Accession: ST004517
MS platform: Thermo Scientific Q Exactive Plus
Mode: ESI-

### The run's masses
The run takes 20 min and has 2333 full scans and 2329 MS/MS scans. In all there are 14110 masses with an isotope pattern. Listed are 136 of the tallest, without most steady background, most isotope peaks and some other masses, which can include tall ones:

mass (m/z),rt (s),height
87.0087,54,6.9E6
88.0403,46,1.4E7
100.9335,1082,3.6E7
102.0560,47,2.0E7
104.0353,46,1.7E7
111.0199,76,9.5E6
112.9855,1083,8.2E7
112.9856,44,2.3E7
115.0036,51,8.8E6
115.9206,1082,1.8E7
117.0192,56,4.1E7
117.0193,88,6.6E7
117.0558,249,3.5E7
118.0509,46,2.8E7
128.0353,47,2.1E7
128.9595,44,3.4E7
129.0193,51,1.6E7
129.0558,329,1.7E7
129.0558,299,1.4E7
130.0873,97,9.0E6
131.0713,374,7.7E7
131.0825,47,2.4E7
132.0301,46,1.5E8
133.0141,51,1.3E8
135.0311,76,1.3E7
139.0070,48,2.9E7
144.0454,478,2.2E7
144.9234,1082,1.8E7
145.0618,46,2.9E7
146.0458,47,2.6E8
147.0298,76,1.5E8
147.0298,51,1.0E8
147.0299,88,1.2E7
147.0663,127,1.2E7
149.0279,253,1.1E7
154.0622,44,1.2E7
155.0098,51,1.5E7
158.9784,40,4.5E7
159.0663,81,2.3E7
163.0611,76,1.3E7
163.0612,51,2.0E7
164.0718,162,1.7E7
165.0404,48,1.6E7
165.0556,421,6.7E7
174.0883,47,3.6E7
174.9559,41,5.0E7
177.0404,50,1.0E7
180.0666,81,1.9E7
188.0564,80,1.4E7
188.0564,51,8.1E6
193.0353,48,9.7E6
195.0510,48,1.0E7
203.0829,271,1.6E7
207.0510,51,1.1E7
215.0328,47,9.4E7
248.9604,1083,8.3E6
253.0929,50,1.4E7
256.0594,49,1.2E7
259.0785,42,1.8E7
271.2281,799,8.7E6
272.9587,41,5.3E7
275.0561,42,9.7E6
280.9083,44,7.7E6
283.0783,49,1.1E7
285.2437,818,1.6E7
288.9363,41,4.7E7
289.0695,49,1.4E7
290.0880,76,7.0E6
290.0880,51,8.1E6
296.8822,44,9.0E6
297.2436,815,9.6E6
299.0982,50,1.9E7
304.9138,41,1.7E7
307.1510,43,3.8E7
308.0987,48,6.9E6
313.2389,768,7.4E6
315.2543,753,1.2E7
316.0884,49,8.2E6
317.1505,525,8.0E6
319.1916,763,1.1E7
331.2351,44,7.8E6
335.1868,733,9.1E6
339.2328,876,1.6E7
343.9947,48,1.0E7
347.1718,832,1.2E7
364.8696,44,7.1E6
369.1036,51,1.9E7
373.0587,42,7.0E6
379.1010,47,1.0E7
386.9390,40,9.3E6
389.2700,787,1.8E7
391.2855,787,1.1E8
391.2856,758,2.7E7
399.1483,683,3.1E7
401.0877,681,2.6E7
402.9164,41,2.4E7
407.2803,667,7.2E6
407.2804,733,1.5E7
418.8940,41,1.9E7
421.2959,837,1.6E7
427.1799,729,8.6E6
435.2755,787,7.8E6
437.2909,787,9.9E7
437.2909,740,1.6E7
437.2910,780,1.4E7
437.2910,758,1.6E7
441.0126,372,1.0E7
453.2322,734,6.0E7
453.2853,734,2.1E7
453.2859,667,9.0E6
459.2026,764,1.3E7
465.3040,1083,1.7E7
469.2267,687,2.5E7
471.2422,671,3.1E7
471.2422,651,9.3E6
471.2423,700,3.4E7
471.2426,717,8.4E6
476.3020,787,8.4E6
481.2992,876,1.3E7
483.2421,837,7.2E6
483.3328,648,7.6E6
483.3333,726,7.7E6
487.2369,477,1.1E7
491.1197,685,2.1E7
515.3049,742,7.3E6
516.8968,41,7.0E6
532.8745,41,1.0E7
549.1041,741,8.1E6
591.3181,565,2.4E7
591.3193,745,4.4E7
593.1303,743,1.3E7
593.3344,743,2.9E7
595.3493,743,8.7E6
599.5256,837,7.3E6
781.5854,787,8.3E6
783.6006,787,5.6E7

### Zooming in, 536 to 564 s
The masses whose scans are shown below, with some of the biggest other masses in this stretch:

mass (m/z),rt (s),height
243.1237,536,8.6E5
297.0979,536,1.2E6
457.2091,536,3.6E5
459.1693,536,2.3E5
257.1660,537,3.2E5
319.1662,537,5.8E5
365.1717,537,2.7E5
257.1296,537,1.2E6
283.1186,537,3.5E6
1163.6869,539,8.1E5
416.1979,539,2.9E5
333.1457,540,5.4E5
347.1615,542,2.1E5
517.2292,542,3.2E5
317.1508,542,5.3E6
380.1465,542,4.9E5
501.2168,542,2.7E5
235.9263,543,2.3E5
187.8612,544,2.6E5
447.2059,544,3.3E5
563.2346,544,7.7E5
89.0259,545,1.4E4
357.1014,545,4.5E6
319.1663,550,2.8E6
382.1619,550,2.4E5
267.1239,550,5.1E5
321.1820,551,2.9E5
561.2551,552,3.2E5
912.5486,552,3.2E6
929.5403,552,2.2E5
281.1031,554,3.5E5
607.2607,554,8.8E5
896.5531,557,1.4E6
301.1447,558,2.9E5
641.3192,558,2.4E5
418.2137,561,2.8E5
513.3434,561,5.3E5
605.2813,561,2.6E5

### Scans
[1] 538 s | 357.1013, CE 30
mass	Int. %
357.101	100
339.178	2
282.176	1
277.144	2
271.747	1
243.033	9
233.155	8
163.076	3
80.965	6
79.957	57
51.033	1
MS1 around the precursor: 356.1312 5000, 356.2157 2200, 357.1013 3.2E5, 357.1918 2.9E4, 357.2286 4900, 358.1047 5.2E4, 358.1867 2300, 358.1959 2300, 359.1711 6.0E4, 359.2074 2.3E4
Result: Tentatively Cc1c(C)c2c(c(C)c1OS(=O)(=O)O)CCC(C)(CCC(=O)O)O2 (C16H22O7S, [M-H]-). Confidence 0.68.
Chance of each structure for C16H22O7S [M-H]-:
  Cc1c(C)c2c(c(C)c1OS(=O)(=O)O)CCC(C)(CCC(=O)O)O2 0.68
  Cc1c(C)c(OS(=O)(=O)O)c(C)c(CCC2(C)CCC(=O)O2)c1O 0.09
  something else 0.23
Annotated peaks:
  m/z 357.101 C16H21O7S- precursor
  m/z 243.033 C10H11O5S-
  m/z 233.155 C15H21O2-
  m/z 163.076 C10H11O2-
  m/z 80.965 HO3S-

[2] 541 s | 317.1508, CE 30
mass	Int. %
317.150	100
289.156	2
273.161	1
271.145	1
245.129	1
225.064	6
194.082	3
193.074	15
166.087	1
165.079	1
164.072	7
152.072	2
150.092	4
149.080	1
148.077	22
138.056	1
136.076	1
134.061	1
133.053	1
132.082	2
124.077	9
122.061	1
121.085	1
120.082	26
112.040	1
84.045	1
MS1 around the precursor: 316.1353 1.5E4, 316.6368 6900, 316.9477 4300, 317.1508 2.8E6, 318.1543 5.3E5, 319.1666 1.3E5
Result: C17H21N2O4-; most likely C17H22N2O4 as [M-H]-. No structure assigned. Confidence 0.74.
Annotated peaks:
  m/z 317.150 C17H21N2O4- precursor
  m/z 289.156 C16H21N2O3- (CO lost)
  m/z 271.145 C16H19N2O2- (CH2O2 lost)
  m/z 194.082 C10H12NO3-
  m/z 193.074 C10H11NO3-•
  m/z 164.072 C9H10NO2-
  m/z 152.072 C8H10NO2-
  m/z 150.092 C9H12NO-
  m/z 148.077 C9H10NO-
  m/z 132.082 C9H10N-
  m/z 124.077 C7H10NO-
  m/z 120.082 C8H10N-

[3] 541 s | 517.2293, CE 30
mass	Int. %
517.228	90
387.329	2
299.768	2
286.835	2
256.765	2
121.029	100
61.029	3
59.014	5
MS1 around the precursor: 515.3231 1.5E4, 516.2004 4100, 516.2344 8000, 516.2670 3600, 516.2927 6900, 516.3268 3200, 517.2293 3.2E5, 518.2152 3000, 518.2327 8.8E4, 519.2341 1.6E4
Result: Ion formula probably C24H37O12-. Confidence 0.67. Class: Benzene and substituted derivatives.
Chance of each structure for C24H38O12 [M-H]-:
  O=C(O)c1ccc(C(=O)OCCOCCOCCOCCOCCOCCOCCOCCO)cc1 (in silico) 0.08
  O=C(O)c1cccc(C(=O)OCCOCCOCCOCCOCCOCCOCCOCCO)c1 (in silico) 0.03
  O=C(O)OCCOCCOCCOCCOCCOCCOCCOCCOC(=O)c1ccccc1 (in silico) 0.03
  something else 0.86
Annotated peaks:
  m/z 517.228 C24H37O12- precursor
  m/z 121.029 C7H5O2-
  m/z 59.014 C2H3O2-

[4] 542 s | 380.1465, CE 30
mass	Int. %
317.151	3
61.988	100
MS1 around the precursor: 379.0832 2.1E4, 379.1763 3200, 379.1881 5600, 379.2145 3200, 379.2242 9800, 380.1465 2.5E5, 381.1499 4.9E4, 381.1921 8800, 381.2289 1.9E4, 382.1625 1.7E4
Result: Appears at about the same time as scan 2, and together they fit one molecule, C17H22N2O4, as [M-H]- there and [M+NO3]- here. The ion is then C17H22N3O7-.

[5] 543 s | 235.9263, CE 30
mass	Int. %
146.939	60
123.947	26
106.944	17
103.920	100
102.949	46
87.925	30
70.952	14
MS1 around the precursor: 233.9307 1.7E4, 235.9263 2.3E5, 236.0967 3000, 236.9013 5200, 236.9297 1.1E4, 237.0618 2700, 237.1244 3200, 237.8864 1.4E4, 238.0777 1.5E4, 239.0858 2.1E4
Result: Likely inorganic or metal-containing ion. Confidence 0.80.

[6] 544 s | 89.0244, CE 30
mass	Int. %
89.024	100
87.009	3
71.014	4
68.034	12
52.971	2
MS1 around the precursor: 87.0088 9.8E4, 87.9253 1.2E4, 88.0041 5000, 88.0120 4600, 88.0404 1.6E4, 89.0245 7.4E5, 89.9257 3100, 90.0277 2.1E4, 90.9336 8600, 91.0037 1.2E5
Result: C3H5O3-; most likely C3H6O3 as [M-H]-. No structure assigned.

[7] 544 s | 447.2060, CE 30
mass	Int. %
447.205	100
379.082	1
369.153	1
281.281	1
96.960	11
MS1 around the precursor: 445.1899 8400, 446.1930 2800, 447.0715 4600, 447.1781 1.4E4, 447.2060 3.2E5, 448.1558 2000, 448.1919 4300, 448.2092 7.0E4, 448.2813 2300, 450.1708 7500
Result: Ion formula probably C21H35O8S-. This scan alone may not settle the call. Confidence 0.85.
Annotated peaks:
  m/z 447.205 C21H35O8S- precursor
  m/z 96.960 HO4S-

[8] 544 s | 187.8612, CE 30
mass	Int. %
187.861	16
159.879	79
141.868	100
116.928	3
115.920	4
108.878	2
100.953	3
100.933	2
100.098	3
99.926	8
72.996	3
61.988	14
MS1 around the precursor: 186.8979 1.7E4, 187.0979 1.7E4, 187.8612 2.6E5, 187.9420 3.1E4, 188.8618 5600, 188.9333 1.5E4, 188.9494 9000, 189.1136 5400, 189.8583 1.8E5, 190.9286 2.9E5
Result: Likely inorganic or metal-containing ion. Confidence 0.80.

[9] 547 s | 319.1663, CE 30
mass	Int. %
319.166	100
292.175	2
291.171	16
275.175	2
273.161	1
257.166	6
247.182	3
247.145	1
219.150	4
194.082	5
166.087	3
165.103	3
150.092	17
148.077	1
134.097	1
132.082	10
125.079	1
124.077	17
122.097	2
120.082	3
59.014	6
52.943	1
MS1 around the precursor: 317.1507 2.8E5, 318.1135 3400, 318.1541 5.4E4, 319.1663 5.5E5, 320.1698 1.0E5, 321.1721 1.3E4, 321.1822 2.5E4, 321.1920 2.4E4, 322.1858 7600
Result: Ion formula C17H23N2O4-; adduct and structure open. Confidence 0.99.
Annotated peaks:
  m/z 319.166 C17H23N2O4- precursor
  m/z 291.171 C16H23N2O3- (CO lost)
  m/z 275.175 C16H23N2O2- (CO2 lost)
  m/z 273.161 C16H21N2O2- (CH2O2 lost)
  m/z 257.166 C16H21N2O- (CH2O3 lost)
  m/z 247.182 C15H23N2O- (C2O3 lost)
  m/z 247.145 C14H19N2O2- (C3H4O2 lost)
  m/z 219.150 C13H19N2O-
  m/z 194.082 C10H12NO3-
  m/z 166.087 C9H12NO2-
  m/z 165.103 C9H13N2O-
  m/z 150.092 C9H12NO-
  m/z 148.077 C9H10NO-
  m/z 134.097 C9H12N-
  m/z 132.082 C9H10N-
  m/z 124.077 C7H10NO-
  m/z 122.097 C8H12N-
  m/z 120.082 C8H10N-
  m/z 59.014 C2H3O2-

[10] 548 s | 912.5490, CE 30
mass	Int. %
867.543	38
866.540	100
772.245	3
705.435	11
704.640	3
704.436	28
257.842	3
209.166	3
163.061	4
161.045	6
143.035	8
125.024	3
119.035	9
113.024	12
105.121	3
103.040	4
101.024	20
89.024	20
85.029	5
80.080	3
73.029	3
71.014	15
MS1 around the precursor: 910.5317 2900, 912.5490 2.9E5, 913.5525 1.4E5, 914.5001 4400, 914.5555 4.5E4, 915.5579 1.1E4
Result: Ion formula probably C51H78NO13-. Confidence 0.51.
Annotated peaks:
  m/z 866.540 C50H76NO11- (CH2O2 lost)
  m/z 705.435 C43H61O8-
  m/z 704.436 C39H62NO10-
  m/z 161.045 C6H9O5-
  m/z 143.035 C6H7O4-
  m/z 119.035 C4H7O4-
  m/z 113.024 C5H5O3-
  m/z 101.024 C4H5O3-
  m/z 89.024 C3H5O3-
  m/z 85.029 C4H5O2-
  m/z 71.014 C3H3O2-

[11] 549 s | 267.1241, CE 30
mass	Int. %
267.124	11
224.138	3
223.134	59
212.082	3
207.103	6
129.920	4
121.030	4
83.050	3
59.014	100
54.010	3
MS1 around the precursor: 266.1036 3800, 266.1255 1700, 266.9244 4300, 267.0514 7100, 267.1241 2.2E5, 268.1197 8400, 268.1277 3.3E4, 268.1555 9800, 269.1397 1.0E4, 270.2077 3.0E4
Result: C14H19O5-; most likely C14H20O5 as [M-H]-. No structure assigned. Confidence 0.97.
Annotated peaks:
  m/z 267.124 C14H19O5- precursor
  m/z 223.134 C13H19O3- (CO2 lost)
  m/z 59.014 C2H3O2-

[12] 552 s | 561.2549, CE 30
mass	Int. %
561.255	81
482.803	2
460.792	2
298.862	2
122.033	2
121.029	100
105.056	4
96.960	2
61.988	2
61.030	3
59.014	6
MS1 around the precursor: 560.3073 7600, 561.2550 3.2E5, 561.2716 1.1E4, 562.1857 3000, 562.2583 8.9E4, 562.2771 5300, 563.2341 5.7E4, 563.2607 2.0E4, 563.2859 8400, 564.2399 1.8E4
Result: Candidate ion formulas, none certain: C31H37N4O4S-, score 0.19.

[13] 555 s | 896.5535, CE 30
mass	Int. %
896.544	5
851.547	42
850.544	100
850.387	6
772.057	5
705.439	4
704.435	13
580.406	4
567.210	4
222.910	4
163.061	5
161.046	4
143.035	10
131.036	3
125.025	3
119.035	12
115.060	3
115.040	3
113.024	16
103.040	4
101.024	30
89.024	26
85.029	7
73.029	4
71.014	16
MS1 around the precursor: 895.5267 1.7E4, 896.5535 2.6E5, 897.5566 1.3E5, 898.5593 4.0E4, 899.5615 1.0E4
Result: Unknown.

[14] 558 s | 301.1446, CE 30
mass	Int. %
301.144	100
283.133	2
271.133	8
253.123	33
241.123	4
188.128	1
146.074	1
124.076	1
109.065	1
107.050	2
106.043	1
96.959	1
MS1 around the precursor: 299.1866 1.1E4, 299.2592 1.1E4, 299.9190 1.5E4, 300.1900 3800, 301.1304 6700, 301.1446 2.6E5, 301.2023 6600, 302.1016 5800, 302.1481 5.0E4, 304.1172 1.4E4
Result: [M-H]-, C18H22O4, OCC(Cc1cccc(O)c1)C(CO)Cc1cccc(O)c1, Enterodiol [level 2]. (Dibenzylbutane lignans).
Annotated peaks:
  m/z 301.144 C18H21O4- precursor
  m/z 283.133 C18H19O3- (H2O lost)
  m/z 271.133 C17H19O3- (CH2O lost)
  m/z 253.123 C17H17O2- (CH4O2 lost)
  m/z 241.123 C16H17O2- (C2H4O2 lost)
  m/z 109.065 C7H9O-
  m/z 107.050 C7H7O- (*Cc1cccc(O)c1)

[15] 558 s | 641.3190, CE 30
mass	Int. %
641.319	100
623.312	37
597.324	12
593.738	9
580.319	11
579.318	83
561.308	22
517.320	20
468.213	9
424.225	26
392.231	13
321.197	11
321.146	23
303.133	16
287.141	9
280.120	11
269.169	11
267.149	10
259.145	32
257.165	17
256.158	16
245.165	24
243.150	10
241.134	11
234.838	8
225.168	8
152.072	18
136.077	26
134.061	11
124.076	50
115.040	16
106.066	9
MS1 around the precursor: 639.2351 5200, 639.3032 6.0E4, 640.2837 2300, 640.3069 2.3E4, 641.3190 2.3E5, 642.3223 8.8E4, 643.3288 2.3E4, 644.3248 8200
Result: Formula only (level 4): C36H45F3N2O5, [M-H]-.
Annotated peaks:
  m/z 641.319 C36H44F3N2O5- precursor
  m/z 623.312 C36H42F3N2O4- (H2O lost)
  m/z 579.318 C35H42F3N2O2- (CH2O3 lost)
  m/z 561.308 C35H40F3N2O- (CH4O4 lost)
  m/z 468.213 C25H31F3O5-•
  m/z 424.225 C27H29F3N-
  m/z 321.197 C21H25N2O-
  m/z 280.120 C14H18NO5-
  m/z 269.169 C11H23F2N2O3-
  m/z 267.149 C17H19N2O-
  m/z 257.165 C16H21N2O-
  m/z 245.165 C15H21N2O-
  m/z 241.134 C15H17N2O-
  m/z 136.077 C8H10NO-
  m/z 134.061 C8H8NO-
  m/z 124.076 C7H10NO-
  m/z 115.040 C5H7O3-
  m/z 106.066 C7H8N-

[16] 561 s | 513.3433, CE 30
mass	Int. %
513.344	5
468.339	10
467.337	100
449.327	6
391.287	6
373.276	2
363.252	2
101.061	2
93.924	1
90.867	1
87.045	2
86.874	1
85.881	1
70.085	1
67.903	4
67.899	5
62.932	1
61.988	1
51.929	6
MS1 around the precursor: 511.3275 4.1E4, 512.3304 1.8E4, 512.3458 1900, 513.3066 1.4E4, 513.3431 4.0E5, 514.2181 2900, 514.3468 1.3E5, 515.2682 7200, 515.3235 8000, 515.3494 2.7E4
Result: Ion formula C28H49O8-; adduct and structure open. Confidence 1.00. Class: Steroids and steroid derivatives.
Annotated peaks:
  m/z 513.344 C28H49O8- precursor
  m/z 467.337 C27H47O6- (CH2O2 lost)
  m/z 449.327 C27H45O5- (CH2O2 + H2O lost)

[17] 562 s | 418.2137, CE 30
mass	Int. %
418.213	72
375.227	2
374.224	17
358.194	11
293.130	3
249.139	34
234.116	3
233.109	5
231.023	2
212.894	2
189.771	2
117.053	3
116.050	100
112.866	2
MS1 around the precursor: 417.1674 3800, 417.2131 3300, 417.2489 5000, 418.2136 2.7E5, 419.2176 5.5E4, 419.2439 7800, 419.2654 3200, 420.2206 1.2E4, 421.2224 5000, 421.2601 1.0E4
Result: Ion formula C25H28N3O3-; adduct and structure open. Confidence 0.96.
Annotated peaks:
  m/z 418.213 C25H28N3O3- precursor
  m/z 374.224 C24H28N3O- (CO2 lost)
  m/z 249.139 C17H17N2-
  m/z 233.109 C16H13N2-
  m/z 116.050 C8H6N-

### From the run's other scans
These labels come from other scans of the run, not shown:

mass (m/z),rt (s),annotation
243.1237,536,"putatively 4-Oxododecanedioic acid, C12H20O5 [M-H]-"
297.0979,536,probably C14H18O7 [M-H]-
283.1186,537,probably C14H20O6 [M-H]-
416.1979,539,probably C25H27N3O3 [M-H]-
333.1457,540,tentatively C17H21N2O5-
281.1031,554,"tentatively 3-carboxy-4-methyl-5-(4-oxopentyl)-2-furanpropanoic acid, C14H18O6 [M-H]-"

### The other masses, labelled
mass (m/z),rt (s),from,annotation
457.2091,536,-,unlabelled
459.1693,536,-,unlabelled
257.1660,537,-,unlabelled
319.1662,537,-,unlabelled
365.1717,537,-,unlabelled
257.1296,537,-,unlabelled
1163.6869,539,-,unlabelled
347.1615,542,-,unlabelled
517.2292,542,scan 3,tentatively C24H37O12-
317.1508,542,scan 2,probably C17H22N2O4 [M-H]-
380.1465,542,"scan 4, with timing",probably [M+NO3]- of the molecule that gives 317.1508 (C17H22N2O4)
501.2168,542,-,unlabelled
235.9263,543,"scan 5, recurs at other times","probably an inorganic or metal-containing ion (perhaps background, or a peak's tail)"
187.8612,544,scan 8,probably an inorganic or metal-containing ion
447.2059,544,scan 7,tentatively C21H35O8S-
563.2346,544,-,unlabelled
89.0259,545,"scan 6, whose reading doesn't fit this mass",unlabelled
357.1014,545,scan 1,"tentatively Cc1c(C)c2c(c(C)c1OS(=O)(=O)O)CCC(C)(CCC(=O)O)O2, C16H22O7S [M-H]-"
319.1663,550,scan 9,C17H23N2O4-
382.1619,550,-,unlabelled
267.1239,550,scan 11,probably C14H20O5 [M-H]-
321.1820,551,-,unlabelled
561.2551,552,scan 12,unlabelled
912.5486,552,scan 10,tentatively C51H78NO13-
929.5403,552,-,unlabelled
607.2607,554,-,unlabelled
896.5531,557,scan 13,unlabelled
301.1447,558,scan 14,"putatively Enterodiol, C18H22O4 [M-H]-"
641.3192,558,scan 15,probably C36H45F3N2O5 [M-H]-
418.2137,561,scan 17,C25H28N3O3-
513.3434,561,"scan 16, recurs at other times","C28H49O8- (perhaps background, or a peak's tail)"
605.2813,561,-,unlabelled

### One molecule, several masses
- At 542 s, 2 masses probably come from one molecule, C17H22N2O4: 317.1508 [M-H]- and 380.1465 [M+NO3]-.